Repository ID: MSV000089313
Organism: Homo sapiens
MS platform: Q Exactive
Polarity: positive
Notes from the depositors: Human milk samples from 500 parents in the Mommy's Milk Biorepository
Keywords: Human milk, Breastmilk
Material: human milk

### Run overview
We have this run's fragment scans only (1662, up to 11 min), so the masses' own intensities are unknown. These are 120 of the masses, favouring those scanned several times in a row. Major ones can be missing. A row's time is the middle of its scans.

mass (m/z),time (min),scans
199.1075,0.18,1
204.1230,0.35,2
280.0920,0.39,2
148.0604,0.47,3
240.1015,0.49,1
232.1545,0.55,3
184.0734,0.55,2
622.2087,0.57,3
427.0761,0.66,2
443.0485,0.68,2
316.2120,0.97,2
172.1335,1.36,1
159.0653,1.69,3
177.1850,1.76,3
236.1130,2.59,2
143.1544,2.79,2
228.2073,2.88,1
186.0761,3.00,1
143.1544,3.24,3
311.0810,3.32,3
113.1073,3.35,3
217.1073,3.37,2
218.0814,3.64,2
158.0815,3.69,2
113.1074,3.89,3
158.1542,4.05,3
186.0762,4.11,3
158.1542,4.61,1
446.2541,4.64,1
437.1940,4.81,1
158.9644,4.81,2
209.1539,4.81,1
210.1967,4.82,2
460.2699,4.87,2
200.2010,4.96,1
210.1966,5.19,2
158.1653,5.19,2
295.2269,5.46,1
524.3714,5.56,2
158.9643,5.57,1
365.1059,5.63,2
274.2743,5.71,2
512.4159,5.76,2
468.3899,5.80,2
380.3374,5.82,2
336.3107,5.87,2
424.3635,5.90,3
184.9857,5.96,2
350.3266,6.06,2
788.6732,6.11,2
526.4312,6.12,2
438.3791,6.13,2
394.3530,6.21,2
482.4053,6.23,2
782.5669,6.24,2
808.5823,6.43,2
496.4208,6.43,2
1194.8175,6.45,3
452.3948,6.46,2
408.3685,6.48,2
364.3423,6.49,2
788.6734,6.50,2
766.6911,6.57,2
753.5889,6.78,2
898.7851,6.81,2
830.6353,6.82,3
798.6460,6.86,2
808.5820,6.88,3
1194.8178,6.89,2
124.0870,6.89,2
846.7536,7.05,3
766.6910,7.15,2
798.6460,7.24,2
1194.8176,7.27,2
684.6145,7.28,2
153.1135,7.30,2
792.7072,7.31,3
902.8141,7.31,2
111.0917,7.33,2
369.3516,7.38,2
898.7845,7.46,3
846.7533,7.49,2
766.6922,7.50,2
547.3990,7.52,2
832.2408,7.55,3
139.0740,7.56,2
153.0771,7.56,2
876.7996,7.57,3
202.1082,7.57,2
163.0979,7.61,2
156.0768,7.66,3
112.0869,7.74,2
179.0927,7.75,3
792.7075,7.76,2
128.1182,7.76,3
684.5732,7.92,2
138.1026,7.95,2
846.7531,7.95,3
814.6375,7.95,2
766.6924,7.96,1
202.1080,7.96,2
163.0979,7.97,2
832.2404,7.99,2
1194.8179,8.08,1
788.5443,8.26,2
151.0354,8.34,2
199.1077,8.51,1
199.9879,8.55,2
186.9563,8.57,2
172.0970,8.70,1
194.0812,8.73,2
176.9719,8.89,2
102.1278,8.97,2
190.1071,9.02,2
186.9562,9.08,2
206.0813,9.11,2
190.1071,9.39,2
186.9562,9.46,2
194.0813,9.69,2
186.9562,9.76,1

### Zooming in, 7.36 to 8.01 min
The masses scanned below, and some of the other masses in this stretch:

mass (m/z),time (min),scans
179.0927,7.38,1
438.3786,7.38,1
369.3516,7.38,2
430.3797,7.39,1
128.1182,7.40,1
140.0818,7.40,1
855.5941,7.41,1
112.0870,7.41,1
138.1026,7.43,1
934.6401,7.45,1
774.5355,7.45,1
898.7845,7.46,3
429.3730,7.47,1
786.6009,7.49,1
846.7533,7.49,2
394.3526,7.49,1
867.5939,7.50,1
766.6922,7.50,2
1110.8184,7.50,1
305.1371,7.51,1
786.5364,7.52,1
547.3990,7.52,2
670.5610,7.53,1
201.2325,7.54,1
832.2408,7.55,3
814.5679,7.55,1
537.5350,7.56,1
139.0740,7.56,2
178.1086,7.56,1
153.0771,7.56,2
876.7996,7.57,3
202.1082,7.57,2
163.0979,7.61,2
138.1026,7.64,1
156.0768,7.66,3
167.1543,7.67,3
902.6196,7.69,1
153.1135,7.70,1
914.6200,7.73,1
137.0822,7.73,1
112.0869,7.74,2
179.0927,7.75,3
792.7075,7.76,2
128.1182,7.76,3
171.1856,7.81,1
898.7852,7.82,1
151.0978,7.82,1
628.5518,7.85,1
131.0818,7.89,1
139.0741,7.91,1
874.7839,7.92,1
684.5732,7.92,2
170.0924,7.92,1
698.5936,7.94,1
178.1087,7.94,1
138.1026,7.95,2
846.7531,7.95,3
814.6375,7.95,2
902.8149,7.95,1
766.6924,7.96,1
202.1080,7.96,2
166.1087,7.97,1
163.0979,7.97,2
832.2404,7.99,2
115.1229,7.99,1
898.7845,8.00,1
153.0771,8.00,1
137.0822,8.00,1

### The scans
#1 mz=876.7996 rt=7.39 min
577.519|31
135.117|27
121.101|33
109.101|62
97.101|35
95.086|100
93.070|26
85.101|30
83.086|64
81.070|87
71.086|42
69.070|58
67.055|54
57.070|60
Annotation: Lipid: TG 52:2 (C55H102O6, [M+NH4]+).
Fragment ions:
- m/z 57.070 C4H9+
- m/z 67.055 C5H7+
- m/z 69.070 C5H9+
- m/z 71.086 C5H11+
- m/z 81.070 C6H9+
- m/z 83.086 C6H11+
- m/z 85.101 C6H13+
- m/z 93.070 C7H9+
- m/z 95.086 C7H11+
- m/z 97.101 C7H13+
- m/z 109.101 C8H13+
- m/z 121.101 C9H13+
- m/z 135.117 C10H15+
- m/z 577.519 C37H69O4+

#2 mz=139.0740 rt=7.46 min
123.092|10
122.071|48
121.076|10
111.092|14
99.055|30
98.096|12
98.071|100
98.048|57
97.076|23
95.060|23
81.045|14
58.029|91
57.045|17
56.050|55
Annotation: By mass alone: 122.071 C6H8N3+, 99.055 C4H7N2O+, 98.071 C4H8N3+, 97.076 C5H9N2+, 95.060 C5H7N2+, 81.045 C4H5N2+.

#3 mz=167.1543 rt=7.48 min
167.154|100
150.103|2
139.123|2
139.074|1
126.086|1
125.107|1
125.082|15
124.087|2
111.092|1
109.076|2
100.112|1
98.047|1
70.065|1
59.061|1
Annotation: Ion formula C10H19N2+; adduct and structure open. This ion alone may not settle the call.

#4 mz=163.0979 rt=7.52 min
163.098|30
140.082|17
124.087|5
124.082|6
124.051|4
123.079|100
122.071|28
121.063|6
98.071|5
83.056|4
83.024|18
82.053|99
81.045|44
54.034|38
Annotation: Ion formula C8H11N4+; adduct and structure open. Confidence 1.00.
Fragment ions:
- m/z 54.034 C3H4N+ (loss of C5H7N3)
- m/z 81.045 C4H5N2+ (loss of C4H6N2)
- m/z 98.071 C4H8N3+ (loss of C4H3N)
- m/z 122.071 C6H8N3+ (loss of C2H3N)
- m/z 123.079 C6H9N3+•
- m/z 124.087 C6H10N3+ (loss of C2HN)
- m/z 163.098 precursor

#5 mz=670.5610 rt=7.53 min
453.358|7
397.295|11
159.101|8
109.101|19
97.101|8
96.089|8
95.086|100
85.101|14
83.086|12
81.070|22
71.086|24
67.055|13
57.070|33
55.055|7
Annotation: Best ion formula, uncertain: C39H76NO7+.
Fragment ions:
- m/z 55.055 C4H7+
- m/z 57.070 C4H9+
- m/z 67.055 C5H7+
- m/z 71.086 C5H11+
- m/z 81.070 C6H9+
- m/z 83.086 C6H11+
- m/z 85.101 C6H13+
- m/z 95.086 C7H11+
- m/z 97.101 C7H13+
- m/z 109.101 C8H13+
- m/z 159.101 C8H15O3+
- m/z 397.295 C23H41O5+
- m/z 453.358 C27H49O5+

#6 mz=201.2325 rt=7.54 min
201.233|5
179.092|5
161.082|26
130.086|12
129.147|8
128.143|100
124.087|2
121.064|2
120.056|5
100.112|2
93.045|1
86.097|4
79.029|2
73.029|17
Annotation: C12H29N2+; most likely C12H28N2 as [M+H]+. No structure assigned. Confidence 0.94.
Ranked candidates for C12H28N2 [M+H]+:
- N,N,N',N'-tetraethylbutane-1,4-diamine, CCN(CC)CCCCN(CC)CC 0.41
- something else 0.59
Fragment ions:
- m/z 86.097 C5H12N+ (loss of C7H17N)
- m/z 128.143 C8H18N+ (loss of C4H11N)
- m/z 201.233 precursor

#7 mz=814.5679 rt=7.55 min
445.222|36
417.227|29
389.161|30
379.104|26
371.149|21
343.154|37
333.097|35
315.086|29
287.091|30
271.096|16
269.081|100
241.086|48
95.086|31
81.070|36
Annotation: By mass alone: 95.086 C7H11+, 81.070 C6H9+.

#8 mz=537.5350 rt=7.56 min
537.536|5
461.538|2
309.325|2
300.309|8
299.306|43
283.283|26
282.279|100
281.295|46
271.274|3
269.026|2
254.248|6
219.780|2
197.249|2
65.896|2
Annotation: Tentatively N-[2-(hexadecanoylamino)ethyl]hexadecanamide, CCCCCCCCCCCCCCCC(=O)NCCNC(=O)CCCCCCCCCCCCCCC or a related isomer (C34H68N2O2, [M+H]+). Confidence 0.68. Class: Fatty Acyls.
Fragment ions:
- m/z 254.248 C16H32NO+
- m/z 281.295 C18H37N2+
- m/z 282.279 C18H36NO+
- m/z 299.306 C18H39N2O+
- m/z 537.536 precursor

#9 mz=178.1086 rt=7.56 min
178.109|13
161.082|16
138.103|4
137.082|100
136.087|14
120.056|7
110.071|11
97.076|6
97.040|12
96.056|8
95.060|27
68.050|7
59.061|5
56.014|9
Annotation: Ion formula C8H12N5+; adduct and structure open. Confidence 1.00.
Fragment ions:
- m/z 59.061 C2H7N2+ (loss of C6H5N3)
- m/z 68.050 C4H6N+ (loss of C4H6N4)
- m/z 95.060 C5H7N2+ (loss of C3H5N3)
- m/z 96.056 C4H6N3+ (loss of C4H6N2)
- m/z 97.076 C5H9N2+ (loss of C3H3N3)
- m/z 110.071 C5H8N3+ (loss of C3H4N2)
- m/z 120.056 C6H6N3+ (loss of C2H6N2)
- m/z 136.087 C7H10N3+ (loss of CH2N2)
- m/z 137.082 C6H9N4+ (loss of C2H3N)
- m/z 138.103 C7H12N3+ (loss of CN2)
- m/z 161.082 C8H9N4+ (loss of NH3)
- m/z 178.109 precursor

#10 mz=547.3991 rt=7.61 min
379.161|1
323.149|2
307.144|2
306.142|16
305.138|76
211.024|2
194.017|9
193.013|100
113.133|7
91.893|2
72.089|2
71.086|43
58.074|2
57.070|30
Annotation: C33H55O6+; most likely C33H54O6 as [M+H]+. No structure assigned. Confidence 1.00.
Fragment ions:
- m/z 57.070 C4H9+
- m/z 71.086 C5H11+
- m/z 113.133 C8H17+
- m/z 193.013 C9H5O5+
- m/z 305.138 C17H21O5+

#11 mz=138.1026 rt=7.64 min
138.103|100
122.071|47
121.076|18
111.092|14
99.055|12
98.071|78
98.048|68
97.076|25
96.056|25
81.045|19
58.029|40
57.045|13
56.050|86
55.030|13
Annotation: C7H12N3+; most likely C7H11N3 as [M+H]+. No structure assigned. Confidence 0.81.
Fragment ions:
- m/z 55.030 C2H3N2+ (loss of C5H9N)
- m/z 56.050 C3H6N+ (loss of C4H6N2)
- m/z 57.045 C2H5N2+ (loss of C5H7N)
- m/z 81.045 C4H5N2+ (loss of C3H7N)
- m/z 96.056 C4H6N3+ (loss of C3H6)
- m/z 97.076 C5H9N2+ (loss of C2H3N)
- m/z 98.071 C4H8N3+ (loss of C3H4)
- m/z 111.092 C6H11N2+ (loss of HCN)
- m/z 121.076 C7H9N2+ (loss of NH3)
- m/z 122.071 C6H8N3+ (loss of CH4)
- m/z 138.103 precursor

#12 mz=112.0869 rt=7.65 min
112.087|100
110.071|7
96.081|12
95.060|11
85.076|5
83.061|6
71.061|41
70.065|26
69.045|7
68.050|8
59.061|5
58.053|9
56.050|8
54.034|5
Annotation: Ion formula C5H10N3+; adduct and structure open. Confidence 1.00.
Fragment ions:
- m/z 54.034 C3H4N+ (loss of C2H6N2)
- m/z 56.050 C3H6N+ (loss of C2H4N2)
- m/z 59.061 C2H7N2+ (loss of C3H3N)
- m/z 68.050 C4H6N+ (loss of CH4N2)
- m/z 69.045 C3H5N2+ (loss of C2H5N)
- m/z 70.065 C4H8N+ (loss of CH2N2)
- m/z 71.061 C3H7N2+ (loss of C2H3N)
- m/z 83.061 C4H7N2+ (loss of CH3N)
- m/z 85.076 C4H9N2+ (loss of HCN)
- m/z 95.060 C5H7N2+ (loss of NH3)
- m/z 112.087 precursor

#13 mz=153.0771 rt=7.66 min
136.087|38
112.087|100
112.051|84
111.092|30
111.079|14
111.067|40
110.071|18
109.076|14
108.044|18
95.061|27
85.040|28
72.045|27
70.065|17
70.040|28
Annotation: Best ion formula, uncertain: C6H9N4O+. Confidence 0.85.
Fragment ions:
- m/z 70.065 C4H8N+ (loss of C2HN3O)
- m/z 72.045 C3H6NO+ (loss of C3H3N3)
- m/z 85.040 C3H5N2O+ (loss of C3H4N2)
- m/z 95.061 C5H7N2+ (loss of CH2N2O)
- m/z 110.071 C5H8N3+ (loss of HNCO)
- m/z 111.067 C4H7N4+ (loss of C2H2O)
- m/z 112.051 C4H6N3O+ (loss of C2H3N)

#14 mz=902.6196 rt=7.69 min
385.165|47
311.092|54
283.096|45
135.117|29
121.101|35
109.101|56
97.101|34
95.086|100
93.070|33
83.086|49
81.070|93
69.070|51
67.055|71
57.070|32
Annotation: By mass alone: 135.117 C10H15+, 121.101 C9H13+, 109.101 C8H13+, 97.101 C7H13+, 95.086 C7H11+, 93.070 C7H9+, 83.086 C6H11+, 81.070 C6H9+, 69.070 C5H9+, 67.055 C5H7+, 57.070 C4H9+.

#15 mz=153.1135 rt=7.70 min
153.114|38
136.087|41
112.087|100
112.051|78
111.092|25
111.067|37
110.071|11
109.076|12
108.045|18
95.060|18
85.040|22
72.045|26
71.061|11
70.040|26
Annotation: Ion formula C7H13N4+; adduct and structure open. Confidence 0.99.
Fragment ions:
- m/z 71.061 C3H7N2+ (loss of C4H6N2)
- m/z 95.060 C5H7N2+ (loss of C2H6N2)
- m/z 109.076 C6H9N2+ (loss of CH4N2)
- m/z 110.071 C5H8N3+ (loss of C2H5N)
- m/z 111.067 C4H7N4+ (loss of C3H6)
- m/z 111.092 C6H11N2+ (loss of CH2N2)
- m/z 112.087 C5H10N3+ (loss of C2H3N)
- m/z 136.087 C7H10N3+ (loss of NH3)
- m/z 153.114 precursor

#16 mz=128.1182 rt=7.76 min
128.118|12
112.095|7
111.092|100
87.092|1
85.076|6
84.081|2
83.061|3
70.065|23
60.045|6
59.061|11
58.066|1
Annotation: Ion formula C6H14N3+; adduct and structure open. Confidence 1.00.
Ranked candidates for C6H13N3 [M+H]+:
- 2-(2-methyl-4,5-dihydroimidazol-1-yl)ethanamine, CC1=NCCN1CCN 0.10
- something else 0.90
Fragment ions:
- m/z 59.061 C2H7N2+ (loss of C4H7N)
- m/z 70.065 C4H8N+ (loss of C2H6N2)
- m/z 85.076 C4H9N2+ (loss of C2H5N)
- m/z 111.092 C6H11N2+ (loss of NH3)
- m/z 128.118 precursor

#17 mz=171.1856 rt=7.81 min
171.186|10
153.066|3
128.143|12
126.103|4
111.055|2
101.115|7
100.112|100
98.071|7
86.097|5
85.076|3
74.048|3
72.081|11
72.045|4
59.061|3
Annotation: Ion formula C10H23N2+; adduct and structure open. Confidence 1.00.
Fragment ions:
- m/z 72.081 C4H10N+ (loss of C6H13N)
- m/z 86.097 C5H12N+ (loss of C5H11N)
- m/z 100.112 C6H14N+ (loss of C4H9N)
- m/z 128.143 C8H18N+ (loss of C2H5N)
- m/z 171.186 precursor

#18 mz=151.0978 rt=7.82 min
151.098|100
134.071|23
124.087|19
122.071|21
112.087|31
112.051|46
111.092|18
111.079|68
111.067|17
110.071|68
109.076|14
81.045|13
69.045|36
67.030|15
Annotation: Ion formula C7H11N4+; adduct and structure open. Confidence 0.99.
Fragment ions:
- m/z 67.030 C3H3N2+ (loss of C4H8N2)
- m/z 69.045 C3H5N2+ (loss of C4H6N2)
- m/z 81.045 C4H5N2+ (loss of C3H6N2)
- m/z 109.076 C6H9N2+ (loss of CH2N2)
- m/z 110.071 C5H8N3+ (loss of C2H3N)
- m/z 111.067 C4H7N4+ (loss of C3H4)
- m/z 111.092 C6H11N2+ (loss of CN2)
- m/z 112.087 C5H10N3+ (loss of C2HN)
- m/z 122.071 C6H8N3+ (loss of CH3N)
- m/z 124.087 C6H10N3+ (loss of HCN)
- m/z 134.071 C7H8N3+ (loss of NH3)
- m/z 151.098 precursor

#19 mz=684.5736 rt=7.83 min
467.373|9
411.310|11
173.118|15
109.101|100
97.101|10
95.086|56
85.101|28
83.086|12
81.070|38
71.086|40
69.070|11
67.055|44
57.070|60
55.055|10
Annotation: By mass alone: 173.118 C9H17O3+, 109.101 C8H13+, 97.101 C7H13+, 95.086 C7H11+, 85.101 C6H13+, 83.086 C6H11+, 81.070 C6H9+, 71.086 C5H11+, 69.070 C5H9+, 67.055 C5H7+, 57.070 C4H9+. Tentative formulas, best first: C47H74NO2+ 0.11.

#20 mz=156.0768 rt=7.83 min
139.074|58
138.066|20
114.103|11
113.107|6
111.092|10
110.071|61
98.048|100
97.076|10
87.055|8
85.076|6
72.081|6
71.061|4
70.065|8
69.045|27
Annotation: Likely histidine, NC(Cc1c[nH]cn1)C(=O)O (C6H9N3O2, [M+H]+). Confidence 0.76.
Ranked candidates for C6H9N3O2 [M+H]+:
- histidine, NC(Cc1c[nH]cn1)C(=O)O 0.76
- something else 0.24
Fragment ions:
- m/z 69.045 C3H5N2+ (loss of C3H5NO2)
- m/z 70.065 C4H8N+ (loss of C2H2N2O2)
- m/z 71.061 C3H7N2+ (loss of C3H3NO2)
- m/z 72.081 C4H10N+ (loss of C2N2O2)
- m/z 85.076 C4H9N2+ (loss of C2HNO2)
- m/z 87.055 C3H7N2O+ (loss of C3H3NO)
- m/z 97.076 C5H9N2+ (loss of CHNO2)
- m/z 110.071 C5H8N3+ histidine immonium
- m/z 138.066 C6H8N3O+ (loss of H2O)
- m/z 139.074 C6H9N3O+•

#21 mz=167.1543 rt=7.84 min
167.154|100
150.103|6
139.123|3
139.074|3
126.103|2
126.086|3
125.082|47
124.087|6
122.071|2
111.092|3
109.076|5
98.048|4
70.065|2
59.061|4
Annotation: Best ion formula, uncertain: C10H19N2+. This ion alone may not settle the call.

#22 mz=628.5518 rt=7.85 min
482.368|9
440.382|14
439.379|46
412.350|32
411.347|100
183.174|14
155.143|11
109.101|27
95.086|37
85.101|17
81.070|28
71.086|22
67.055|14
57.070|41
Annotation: triacylglycerol; TG 34:0; C37H70O6; [M+NH4]+.
Fragment ions:
- m/z 57.070 C4H9+
- m/z 67.055 C5H7+
- m/z 71.086 C5H11+
- m/z 81.070 C6H9+
- m/z 85.101 C6H13+
- m/z 95.086 C7H11+
- m/z 109.101 C8H13+
- m/z 155.143 C10H19O+
- m/z 183.174 C12H23O+
- m/z 411.347 C25H47O4+
- m/z 439.379 C27H51O4+ (loss of C10H23NO2)

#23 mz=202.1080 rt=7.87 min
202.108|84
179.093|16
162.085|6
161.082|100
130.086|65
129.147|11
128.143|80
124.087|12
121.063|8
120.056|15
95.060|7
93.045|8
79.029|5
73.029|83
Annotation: Ion formula C9H16NO4+; adduct and structure open. A better scan would help confirm this.

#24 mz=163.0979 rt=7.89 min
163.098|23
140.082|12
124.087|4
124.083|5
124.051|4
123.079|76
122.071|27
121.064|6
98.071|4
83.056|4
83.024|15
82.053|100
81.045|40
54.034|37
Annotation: Ion formula C8H11N4+; adduct and structure open. Confidence 1.00.
Fragment ions:
- m/z 54.034 C3H4N+ (loss of C5H7N3)
- m/z 81.045 C4H5N2+ (loss of C4H6N2)
- m/z 122.071 C6H8N3+ (loss of C2H3N)
- m/z 123.079 C6H9N3+•
- m/z 124.087 C6H10N3+ (loss of C2HN)
- m/z 163.098 precursor

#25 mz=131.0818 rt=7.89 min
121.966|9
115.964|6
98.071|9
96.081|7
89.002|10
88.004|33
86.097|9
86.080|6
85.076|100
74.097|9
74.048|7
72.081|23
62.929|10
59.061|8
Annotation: C5H11N2O2+; most likely C5H10N2O2 as [M+H]+. No structure assigned. Confidence 0.91.
Ranked candidates for C5H10N2O2 [M+H]+:
- O=C(O)C1CCCNN1 0.14
- 5-methylpyrazolidine-3-carboxylic acid, CC1CC(C(=O)O)NN1 0.13
- piperazine-2-carboxylic acid, O=C(O)C1CNCCN1 0.08
- 1-amino-l-proline, NN1CCCC1C(=O)O 0.05
- something else 0.60
Fragment ions:
- m/z 59.061 C2H7N2+ (loss of C3H4O2)
- m/z 72.081 C4H10N+ (loss of CHNO2)
- m/z 85.076 C4H9N2+ (loss of CH2O2)

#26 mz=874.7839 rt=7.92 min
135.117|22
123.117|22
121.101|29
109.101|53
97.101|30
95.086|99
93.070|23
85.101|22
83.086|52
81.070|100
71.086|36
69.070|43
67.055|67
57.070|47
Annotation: Best ion formula, uncertain: C55H104NO6+.
Fragment ions:
- m/z 57.070 C4H9+
- m/z 67.055 C5H7+
- m/z 69.070 C5H9+
- m/z 71.086 C5H11+
- m/z 81.070 C6H9+
- m/z 83.086 C6H11+
- m/z 85.101 C6H13+
- m/z 93.070 C7H9+
- m/z 95.086 C7H11+
- m/z 97.101 C7H13+
- m/z 109.101 C8H13+
- m/z 121.101 C9H13+
- m/z 123.117 C9H15+
- m/z 135.117 C10H15+

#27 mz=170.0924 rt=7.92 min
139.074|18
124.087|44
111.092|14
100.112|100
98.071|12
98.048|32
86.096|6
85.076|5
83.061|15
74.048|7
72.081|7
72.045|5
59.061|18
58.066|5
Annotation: C7H12N3O2+; most likely C7H11N3O2 as [M+H]+. No structure assigned. A better scan would help confirm this. Confidence 0.74.
Fragment ions:
- m/z 58.066 C3H8N+ (loss of C4H4N2O2)
- m/z 59.061 C2H7N2+ (loss of C5H5NO2)
- m/z 72.045 C3H6NO+ (loss of C4H6N2O)
- m/z 72.081 C4H10N+ (loss of C3H2N2O2)
- m/z 83.061 C4H7N2+ (loss of C3H5NO2)
- m/z 85.076 C4H9N2+ (loss of C3H3NO2)
- m/z 86.096 C5H12N+ (loss of C2N2O2)
- m/z 98.071 C4H8N3+ (loss of C3H4O2)
- m/z 111.092 C6H11N2+ (loss of CHNO2)
- m/z 124.087 C6H10N3+ (loss of CH2O2)
- m/z 139.074 C6H9N3O+•

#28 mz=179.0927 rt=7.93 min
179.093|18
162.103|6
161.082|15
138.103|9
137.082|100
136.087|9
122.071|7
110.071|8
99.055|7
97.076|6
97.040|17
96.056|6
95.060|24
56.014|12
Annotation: Ion formula C8H11N4O+; adduct and structure open. Confidence 0.96.
Fragment ions:
- m/z 56.014 C2H2NO+ (loss of C6H9N3)
- m/z 95.060 C5H7N2+ (loss of C3H4N2O)
- m/z 96.056 C4H6N3+ (loss of C4H5NO)
- m/z 97.040 C4H5N2O+ (loss of C4H6N2)
- m/z 97.076 C5H9N2+ (loss of C3H2N2O)
- m/z 99.055 C4H7N2O+ (loss of C4H4N2)
- m/z 110.071 C5H8N3+ (loss of C3H3NO)
- m/z 122.071 C6H8N3+ (loss of C2H3NO)
- m/z 136.087 C7H10N3+ (loss of HNCO)
- m/z 137.082 C6H9N4+ (loss of C2H2O)
- m/z 161.082 C8H9N4+ (loss of H2O)
- m/z 179.093 precursor

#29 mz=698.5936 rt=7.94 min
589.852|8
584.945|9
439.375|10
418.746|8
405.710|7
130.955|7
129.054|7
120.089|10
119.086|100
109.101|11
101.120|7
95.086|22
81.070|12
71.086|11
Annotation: Best ion formula, uncertain: C41H80NO7+. This ion alone may not settle the call. Confidence 0.73.
Fragment ions:
- m/z 71.086 C5H11+
- m/z 81.070 C6H9+
- m/z 95.086 C7H11+
- m/z 109.101 C8H13+
- m/z 119.086 C9H11+
- m/z 129.054 C6H9O3+

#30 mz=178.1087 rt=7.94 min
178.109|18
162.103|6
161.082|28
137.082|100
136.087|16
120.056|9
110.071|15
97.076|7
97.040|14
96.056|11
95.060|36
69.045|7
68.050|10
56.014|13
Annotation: Ion formula C8H12N5+; adduct and structure open. Confidence 1.00.
Fragment ions:
- m/z 68.050 C4H6N+ (loss of C4H6N4)
- m/z 69.045 C3H5N2+ (loss of C5H7N3)
- m/z 95.060 C5H7N2+ (loss of C3H5N3)
- m/z 96.056 C4H6N3+ (loss of C4H6N2)
- m/z 97.076 C5H9N2+ (loss of C3H3N3)
- m/z 110.071 C5H8N3+ (loss of C3H4N2)
- m/z 120.056 C6H6N3+ (loss of C2H6N2)
- m/z 136.087 C7H10N3+ (loss of CH2N2)
- m/z 137.082 C6H9N4+ (loss of C2H3N)
- m/z 161.082 C8H9N4+ (loss of NH3)
- m/z 178.109 precursor

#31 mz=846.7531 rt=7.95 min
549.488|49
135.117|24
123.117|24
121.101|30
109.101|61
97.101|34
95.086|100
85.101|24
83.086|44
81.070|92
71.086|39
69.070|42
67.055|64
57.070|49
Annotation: triacylglycerol; TG 50:3; C53H96O6; [M+NH4]+.
Fragment ions:
- m/z 57.070 C4H9+
- m/z 67.055 C5H7+
- m/z 69.070 C5H9+
- m/z 71.086 C5H11+
- m/z 81.070 C6H9+
- m/z 83.086 C6H11+
- m/z 85.101 C6H13+
- m/z 95.086 C7H11+
- m/z 97.101 C7H13+
- m/z 109.101 C8H13+
- m/z 121.101 C9H13+
- m/z 123.117 C9H15+
- m/z 135.117 C10H15+
- m/z 549.488 C35H65O4+

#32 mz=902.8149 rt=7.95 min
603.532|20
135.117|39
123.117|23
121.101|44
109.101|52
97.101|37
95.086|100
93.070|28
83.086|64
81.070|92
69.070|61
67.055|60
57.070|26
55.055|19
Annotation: C57H108NO6+; most likely C57H104O6 as [M+NH4]+. No structure assigned. Confidence 0.96. Class: Glycerolipids.
Fragment ions:
- m/z 55.055 C4H7+
- m/z 57.070 C4H9+
- m/z 67.055 C5H7+
- m/z 69.070 C5H9+
- m/z 81.070 C6H9+
- m/z 83.086 C6H11+
- m/z 93.070 C7H9+
- m/z 95.086 C7H11+
- m/z 97.101 C7H13+
- m/z 109.101 C8H13+
- m/z 121.101 C9H13+
- m/z 123.117 C9H15+
- m/z 135.117 C10H15+

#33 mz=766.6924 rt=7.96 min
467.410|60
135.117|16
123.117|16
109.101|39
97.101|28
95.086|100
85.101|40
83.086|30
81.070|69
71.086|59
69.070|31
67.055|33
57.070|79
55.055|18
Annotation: Ion formula C47H92NO6+; adduct and structure open. Confidence 0.98.
Fragment ions:
- m/z 55.055 C4H7+
- m/z 57.070 C4H9+
- m/z 67.055 C5H7+
- m/z 69.070 C5H9+
- m/z 71.086 C5H11+
- m/z 81.070 C6H9+
- m/z 83.086 C6H11+
- m/z 85.101 C6H13+
- m/z 95.086 C7H11+
- m/z 97.101 C7H13+
- m/z 109.101 C8H13+
- m/z 123.117 C9H15+
- m/z 135.117 C10H15+
- m/z 467.410 C29H55O4+

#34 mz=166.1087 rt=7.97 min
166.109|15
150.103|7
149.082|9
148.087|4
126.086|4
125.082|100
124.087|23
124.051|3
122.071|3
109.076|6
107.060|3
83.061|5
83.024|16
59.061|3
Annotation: Ion formula C7H12N5+; adduct and structure open. Confidence 1.00.
Fragment ions:
- m/z 83.061 C4H7N2+ (loss of C3H5N3)
- m/z 109.076 C6H9N2+ (loss of CH3N3)
- m/z 124.087 C6H10N3+ (loss of CH2N2)
- m/z 125.082 C5H9N4+ (loss of C2H3N)
- m/z 149.082 C7H9N4+ (loss of NH3)
- m/z 166.109 precursor

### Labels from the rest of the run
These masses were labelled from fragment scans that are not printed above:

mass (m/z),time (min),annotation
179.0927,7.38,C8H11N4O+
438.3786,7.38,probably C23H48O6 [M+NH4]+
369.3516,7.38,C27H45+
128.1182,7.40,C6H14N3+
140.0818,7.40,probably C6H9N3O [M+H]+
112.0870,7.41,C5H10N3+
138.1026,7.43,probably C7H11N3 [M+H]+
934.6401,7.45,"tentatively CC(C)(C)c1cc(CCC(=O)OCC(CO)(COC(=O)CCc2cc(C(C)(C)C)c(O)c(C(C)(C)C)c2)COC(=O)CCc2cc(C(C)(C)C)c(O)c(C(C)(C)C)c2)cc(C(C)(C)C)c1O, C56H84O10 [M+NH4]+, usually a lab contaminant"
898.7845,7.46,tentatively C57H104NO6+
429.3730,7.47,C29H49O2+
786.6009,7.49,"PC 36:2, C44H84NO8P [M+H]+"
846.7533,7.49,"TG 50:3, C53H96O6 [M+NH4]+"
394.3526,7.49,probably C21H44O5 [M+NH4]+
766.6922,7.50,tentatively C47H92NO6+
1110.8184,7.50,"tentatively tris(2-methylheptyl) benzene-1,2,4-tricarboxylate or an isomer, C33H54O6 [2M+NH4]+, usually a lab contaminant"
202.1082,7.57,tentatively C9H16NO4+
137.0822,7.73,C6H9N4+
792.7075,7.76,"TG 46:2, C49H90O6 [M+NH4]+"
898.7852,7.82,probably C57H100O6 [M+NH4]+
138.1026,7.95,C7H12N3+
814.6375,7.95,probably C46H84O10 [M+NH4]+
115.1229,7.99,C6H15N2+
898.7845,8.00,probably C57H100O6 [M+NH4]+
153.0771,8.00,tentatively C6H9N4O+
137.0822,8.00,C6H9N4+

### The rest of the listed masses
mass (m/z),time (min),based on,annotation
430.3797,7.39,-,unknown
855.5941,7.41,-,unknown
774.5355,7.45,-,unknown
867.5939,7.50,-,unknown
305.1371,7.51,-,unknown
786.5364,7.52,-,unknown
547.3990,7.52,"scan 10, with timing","probably [M+H]+ of the molecule that gives 1110.8184 (C33H54O6), usually a lab contaminant"
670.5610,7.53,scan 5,tentatively C39H76NO7+
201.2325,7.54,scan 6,probably C12H28N2 [M+H]+
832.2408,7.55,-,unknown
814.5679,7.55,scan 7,unknown
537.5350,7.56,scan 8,"tentatively N-[2-(hexadecanoylamino)ethyl]hexadecanamide or an isomer, C34H68N2O2 [M+H]+, usually a lab contaminant"
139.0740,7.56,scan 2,unknown
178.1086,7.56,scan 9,C8H12N5+
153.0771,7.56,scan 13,tentatively C6H9N4O+
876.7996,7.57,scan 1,"TG 52:2, C55H102O6 [M+NH4]+"
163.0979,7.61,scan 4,C8H11N4+
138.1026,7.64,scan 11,probably C7H11N3 [M+H]+
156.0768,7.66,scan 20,"likely histidine, C6H9N3O2 [M+H]+"
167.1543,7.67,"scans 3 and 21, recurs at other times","probably C10H19N2+ (perhaps background, or a peak's tail)"
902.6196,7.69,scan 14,unknown
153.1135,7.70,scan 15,C7H13N4+
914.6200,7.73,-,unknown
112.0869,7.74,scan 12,C5H10N3+
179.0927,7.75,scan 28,C8H11N4O+
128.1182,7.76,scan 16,C6H14N3+
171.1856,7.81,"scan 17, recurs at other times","C10H23N2+ (perhaps background, or a peak's tail)"
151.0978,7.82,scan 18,C7H11N4+
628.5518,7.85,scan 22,"TG 34:0, C37H70O6 [M+NH4]+"
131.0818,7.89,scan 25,probably C5H10N2O2 [M+H]+
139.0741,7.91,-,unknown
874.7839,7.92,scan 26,tentatively C55H104NO6+
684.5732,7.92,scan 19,unknown
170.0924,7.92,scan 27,probably C7H11N3O2 [M+H]+
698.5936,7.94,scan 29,tentatively C41H80NO7+
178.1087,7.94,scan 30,C8H12N5+
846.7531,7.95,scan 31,"TG 50:3, C53H96O6 [M+NH4]+"
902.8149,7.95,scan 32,probably C57H104O6 [M+NH4]+
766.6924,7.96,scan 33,C47H92NO6+
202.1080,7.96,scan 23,probably C9H16NO4+
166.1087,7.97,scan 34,C7H12N5+
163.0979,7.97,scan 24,C8H11N4+
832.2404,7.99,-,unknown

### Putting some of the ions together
- At 7.50 min, 2 masses probably come from one molecule, tentatively tris(2-methylheptyl) benzene-1,2,4-tricarboxylate or an isomer (C33H54O6), usually a lab contaminant: 1110.8184 [2M+NH4]+ and 547.3990 [M+H]+.